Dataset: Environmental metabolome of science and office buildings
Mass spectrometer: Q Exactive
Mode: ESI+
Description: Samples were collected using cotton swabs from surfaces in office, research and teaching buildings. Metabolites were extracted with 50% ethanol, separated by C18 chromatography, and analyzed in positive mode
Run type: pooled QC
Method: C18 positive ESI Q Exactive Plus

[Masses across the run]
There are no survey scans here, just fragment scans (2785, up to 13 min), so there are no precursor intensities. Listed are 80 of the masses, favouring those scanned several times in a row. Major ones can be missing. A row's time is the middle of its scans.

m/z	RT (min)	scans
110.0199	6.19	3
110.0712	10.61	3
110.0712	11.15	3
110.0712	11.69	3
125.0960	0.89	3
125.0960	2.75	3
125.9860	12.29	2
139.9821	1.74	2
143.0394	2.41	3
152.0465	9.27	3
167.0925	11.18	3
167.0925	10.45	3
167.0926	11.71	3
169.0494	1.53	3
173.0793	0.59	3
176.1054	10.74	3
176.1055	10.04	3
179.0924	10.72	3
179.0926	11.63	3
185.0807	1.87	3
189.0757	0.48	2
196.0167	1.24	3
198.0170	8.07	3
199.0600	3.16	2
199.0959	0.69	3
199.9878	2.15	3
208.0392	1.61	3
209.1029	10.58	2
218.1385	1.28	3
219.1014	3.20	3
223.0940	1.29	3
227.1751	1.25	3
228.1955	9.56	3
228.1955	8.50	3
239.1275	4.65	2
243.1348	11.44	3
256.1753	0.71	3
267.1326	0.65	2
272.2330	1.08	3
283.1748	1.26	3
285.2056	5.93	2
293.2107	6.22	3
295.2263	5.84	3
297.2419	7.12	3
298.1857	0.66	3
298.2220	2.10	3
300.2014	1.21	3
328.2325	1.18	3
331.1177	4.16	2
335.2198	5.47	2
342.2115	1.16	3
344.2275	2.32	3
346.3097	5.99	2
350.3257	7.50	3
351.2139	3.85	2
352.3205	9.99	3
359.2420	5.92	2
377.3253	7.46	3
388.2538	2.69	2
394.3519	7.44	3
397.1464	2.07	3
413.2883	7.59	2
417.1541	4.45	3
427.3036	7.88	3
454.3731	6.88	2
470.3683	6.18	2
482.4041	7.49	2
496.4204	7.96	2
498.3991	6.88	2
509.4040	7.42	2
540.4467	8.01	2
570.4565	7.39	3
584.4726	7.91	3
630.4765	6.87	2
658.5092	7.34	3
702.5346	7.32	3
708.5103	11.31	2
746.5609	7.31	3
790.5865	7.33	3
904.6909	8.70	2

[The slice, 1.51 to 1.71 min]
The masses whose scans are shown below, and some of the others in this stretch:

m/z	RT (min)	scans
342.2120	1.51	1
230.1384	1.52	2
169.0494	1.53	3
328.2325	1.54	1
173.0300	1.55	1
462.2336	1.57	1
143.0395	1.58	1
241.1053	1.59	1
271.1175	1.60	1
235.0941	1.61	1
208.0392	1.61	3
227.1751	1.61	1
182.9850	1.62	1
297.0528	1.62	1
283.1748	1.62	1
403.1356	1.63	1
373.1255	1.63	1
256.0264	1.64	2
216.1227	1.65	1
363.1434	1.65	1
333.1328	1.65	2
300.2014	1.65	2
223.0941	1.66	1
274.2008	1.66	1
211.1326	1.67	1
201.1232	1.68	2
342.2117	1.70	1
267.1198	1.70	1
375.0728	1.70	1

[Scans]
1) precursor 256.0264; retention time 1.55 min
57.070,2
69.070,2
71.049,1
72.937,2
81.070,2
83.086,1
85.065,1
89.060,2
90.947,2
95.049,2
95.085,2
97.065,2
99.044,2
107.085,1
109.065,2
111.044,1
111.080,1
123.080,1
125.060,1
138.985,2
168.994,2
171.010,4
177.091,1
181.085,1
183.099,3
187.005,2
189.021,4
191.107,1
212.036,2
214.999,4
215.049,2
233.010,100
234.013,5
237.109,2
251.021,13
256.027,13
Probably not a sample metabolite as such: iron adduct ion, FeC9H14NO4+. (p = 0.76)

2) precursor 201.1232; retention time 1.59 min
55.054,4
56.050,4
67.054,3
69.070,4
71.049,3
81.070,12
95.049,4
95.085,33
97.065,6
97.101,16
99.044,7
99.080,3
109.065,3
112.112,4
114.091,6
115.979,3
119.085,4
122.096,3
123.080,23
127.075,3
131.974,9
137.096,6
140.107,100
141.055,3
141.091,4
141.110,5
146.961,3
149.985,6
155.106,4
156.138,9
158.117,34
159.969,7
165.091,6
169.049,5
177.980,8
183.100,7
Ion formula C9H17N2O3+; adduct and structure open. (p = 1.00)

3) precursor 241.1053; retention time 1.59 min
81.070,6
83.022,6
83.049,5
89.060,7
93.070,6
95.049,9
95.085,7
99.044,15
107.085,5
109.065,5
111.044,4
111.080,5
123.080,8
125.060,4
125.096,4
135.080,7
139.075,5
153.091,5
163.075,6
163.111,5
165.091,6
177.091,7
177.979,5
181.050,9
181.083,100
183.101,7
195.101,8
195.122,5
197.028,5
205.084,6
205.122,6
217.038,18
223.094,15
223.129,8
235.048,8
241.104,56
Mass differences fit H2O to 223.094, C2H4O2 to 181.083. Low-mass fragments fit 135.080 C9H11O+, 123.080 C8H11O+, 99.044 C5H7O2+, 95.049 C6H7O+, 89.060 C4H9O2+. Formula: undetermined. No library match.

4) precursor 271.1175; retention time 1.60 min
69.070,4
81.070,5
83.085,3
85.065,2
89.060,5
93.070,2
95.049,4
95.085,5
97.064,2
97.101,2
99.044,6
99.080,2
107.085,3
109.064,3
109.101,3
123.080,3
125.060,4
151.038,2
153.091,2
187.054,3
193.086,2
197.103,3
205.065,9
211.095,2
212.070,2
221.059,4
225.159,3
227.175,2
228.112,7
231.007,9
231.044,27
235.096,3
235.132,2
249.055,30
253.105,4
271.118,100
Mass differences fit C6H10O4 to 125.060, C6H10O5 to 109.064, C6H8O6 to 95.085. Ion formula C13H19O6+; adduct and structure open. This scan alone may not settle the call.

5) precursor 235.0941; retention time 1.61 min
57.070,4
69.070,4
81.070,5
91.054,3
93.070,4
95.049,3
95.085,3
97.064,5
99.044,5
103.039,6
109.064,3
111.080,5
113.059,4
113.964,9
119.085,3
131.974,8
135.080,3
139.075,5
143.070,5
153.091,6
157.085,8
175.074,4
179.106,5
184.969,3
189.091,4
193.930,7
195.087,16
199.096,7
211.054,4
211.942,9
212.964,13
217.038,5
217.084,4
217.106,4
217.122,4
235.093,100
Mass differences fit H2O to 217.084. C11H16NaO4+; most likely C11H16O4 as [M+Na]+. No structure assigned. This scan alone may not settle the call. (p = 0.72)

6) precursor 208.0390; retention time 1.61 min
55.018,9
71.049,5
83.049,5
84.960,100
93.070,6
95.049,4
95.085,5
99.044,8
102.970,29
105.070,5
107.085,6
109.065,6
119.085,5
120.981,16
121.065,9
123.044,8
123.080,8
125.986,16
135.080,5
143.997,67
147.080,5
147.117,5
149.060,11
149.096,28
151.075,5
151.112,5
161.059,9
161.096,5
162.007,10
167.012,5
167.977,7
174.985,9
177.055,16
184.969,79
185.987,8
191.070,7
Low-mass fragments fit 83.049 C5H7O+, 55.018 C3H3O+. Formula: undetermined. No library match.

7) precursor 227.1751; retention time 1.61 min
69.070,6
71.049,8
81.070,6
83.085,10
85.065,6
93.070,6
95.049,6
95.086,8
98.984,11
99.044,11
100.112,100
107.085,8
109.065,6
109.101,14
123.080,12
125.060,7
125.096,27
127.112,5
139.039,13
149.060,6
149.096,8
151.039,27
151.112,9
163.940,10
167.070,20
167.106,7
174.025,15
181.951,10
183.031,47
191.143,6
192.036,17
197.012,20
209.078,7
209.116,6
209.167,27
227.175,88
Best ion formula, uncertain: C12H23N2O2+.

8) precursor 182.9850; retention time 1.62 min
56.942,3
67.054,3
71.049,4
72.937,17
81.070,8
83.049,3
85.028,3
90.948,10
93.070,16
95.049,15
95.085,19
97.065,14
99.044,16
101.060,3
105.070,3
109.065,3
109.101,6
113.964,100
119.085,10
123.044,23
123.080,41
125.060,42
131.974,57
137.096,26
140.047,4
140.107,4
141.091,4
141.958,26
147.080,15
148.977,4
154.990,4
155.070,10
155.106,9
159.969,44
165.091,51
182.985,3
Probably not a sample metabolite as such: iron adduct ion, FeC5H7N2O2+. (p = 0.93)

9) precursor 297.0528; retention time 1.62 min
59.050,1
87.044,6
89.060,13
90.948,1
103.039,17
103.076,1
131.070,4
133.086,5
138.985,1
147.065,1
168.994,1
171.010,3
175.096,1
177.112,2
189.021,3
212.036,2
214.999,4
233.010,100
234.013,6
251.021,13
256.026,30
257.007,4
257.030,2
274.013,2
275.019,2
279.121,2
Low-mass fragments fit 103.039 C4H7O3+, 89.060 C4H9O2+, 87.044 C4H7O2+. Formula: undetermined. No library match.

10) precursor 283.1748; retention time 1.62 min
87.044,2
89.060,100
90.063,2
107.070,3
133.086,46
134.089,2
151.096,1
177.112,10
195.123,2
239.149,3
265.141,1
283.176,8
[M+H]+ of Hexaethylene glycol (C12H26O7); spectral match. C(COCCOCCO)OCCOCCOCCO Regioisomers cannot be ruled out by MS2.

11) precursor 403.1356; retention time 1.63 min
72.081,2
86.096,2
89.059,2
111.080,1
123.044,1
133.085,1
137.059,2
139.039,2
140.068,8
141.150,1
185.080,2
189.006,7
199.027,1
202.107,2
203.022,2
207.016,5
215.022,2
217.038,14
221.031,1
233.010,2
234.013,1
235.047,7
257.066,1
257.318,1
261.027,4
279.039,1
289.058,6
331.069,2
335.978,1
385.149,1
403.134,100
Low-mass fragments fit 139.039 C7H7O3+, 123.044 C7H7O2+, 89.059 C4H9O2+, 86.096 C5H12N+, 72.081 C4H10N+. Formula: undetermined. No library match.

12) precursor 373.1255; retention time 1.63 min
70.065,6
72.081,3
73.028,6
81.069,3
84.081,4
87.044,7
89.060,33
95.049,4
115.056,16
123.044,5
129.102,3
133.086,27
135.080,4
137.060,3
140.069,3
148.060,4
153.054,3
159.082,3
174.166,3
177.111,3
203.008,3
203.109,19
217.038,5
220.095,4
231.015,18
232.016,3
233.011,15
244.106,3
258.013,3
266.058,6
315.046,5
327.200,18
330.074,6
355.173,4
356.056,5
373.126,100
Low-mass fragments fit 133.086 C6H13O3+, 89.060 C4H9O2+, 87.044 C4H7O2+, 73.028 C3H5O2+, 70.065 C4H8N+. Formula: undetermined. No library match.

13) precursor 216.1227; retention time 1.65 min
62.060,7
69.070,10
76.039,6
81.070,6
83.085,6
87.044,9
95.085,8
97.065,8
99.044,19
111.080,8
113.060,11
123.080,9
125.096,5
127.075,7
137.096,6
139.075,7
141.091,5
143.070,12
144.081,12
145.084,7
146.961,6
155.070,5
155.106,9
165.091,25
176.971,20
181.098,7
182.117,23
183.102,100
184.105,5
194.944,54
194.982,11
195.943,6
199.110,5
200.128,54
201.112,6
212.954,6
Best ion formula, uncertain: C10H18NO4+.

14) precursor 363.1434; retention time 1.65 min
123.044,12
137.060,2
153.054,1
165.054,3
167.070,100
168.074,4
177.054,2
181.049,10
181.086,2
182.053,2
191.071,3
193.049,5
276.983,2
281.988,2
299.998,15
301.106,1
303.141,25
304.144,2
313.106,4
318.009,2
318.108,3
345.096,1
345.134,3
Ion formula C19H23O7+; adduct and structure open. (p = 1.00)

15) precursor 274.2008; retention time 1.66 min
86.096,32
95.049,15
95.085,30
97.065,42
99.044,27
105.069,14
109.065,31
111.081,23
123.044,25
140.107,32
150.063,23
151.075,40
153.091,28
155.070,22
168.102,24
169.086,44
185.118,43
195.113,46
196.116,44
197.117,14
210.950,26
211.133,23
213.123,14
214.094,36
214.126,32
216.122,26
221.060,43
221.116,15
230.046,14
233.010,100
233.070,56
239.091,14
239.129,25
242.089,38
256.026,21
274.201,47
Ion formula C14H28NO4+; adduct and structure open. This scan alone may not settle the call. Some main peaks are unassigned, so the spectrum may be mixed.

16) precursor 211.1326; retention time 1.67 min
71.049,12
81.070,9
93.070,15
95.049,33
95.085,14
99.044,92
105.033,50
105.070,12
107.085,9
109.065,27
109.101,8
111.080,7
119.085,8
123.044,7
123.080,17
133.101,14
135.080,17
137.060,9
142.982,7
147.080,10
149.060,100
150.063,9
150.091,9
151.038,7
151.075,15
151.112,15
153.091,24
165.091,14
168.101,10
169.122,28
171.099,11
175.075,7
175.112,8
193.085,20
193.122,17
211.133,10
Ion formula C12H19O3+; adduct and structure open. (p = 1.00)

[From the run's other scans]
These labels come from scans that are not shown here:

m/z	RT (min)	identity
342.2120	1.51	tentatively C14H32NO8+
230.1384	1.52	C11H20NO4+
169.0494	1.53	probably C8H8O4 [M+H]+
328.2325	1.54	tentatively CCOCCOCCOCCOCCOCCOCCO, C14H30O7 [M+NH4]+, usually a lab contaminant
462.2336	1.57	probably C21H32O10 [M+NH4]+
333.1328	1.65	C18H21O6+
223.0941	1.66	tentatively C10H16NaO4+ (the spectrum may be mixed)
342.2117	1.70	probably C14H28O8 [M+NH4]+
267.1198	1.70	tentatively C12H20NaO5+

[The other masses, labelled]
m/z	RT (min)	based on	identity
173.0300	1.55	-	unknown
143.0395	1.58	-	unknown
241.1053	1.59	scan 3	unknown
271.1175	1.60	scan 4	probably C13H19O6+
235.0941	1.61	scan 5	probably C11H16O4 [M+Na]+
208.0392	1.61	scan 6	unknown
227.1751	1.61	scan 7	tentatively C12H23N2O2+
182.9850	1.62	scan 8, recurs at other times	probably an iron adduct ion (perhaps background, or a peak's tail)
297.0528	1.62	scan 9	unknown
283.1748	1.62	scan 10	putatively Hexaethylene glycol, C12H26O7 [M+H]+, usually a lab contaminant
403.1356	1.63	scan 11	unknown
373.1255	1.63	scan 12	unknown
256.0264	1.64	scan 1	probably an iron adduct ion
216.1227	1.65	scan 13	tentatively C10H18NO4+
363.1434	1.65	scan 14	C19H23O7+
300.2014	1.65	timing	probably [M+NH4]+ of the molecule that gives 283.1748 (putatively Hexaethylene glycol), usually a lab contaminant
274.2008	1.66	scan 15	probably C14H28NO4+ (the spectrum may be mixed)
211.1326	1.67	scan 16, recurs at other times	C12H19O3+ (perhaps background, or a peak's tail)
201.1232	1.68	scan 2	C9H17N2O3+
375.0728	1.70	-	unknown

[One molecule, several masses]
- At 1.62 min, 2 masses probably come from one molecule, putatively Hexaethylene glycol (C12H26O7), usually a lab contaminant: 283.1748 [M+H]+ and 300.2014 [M+NH4]+.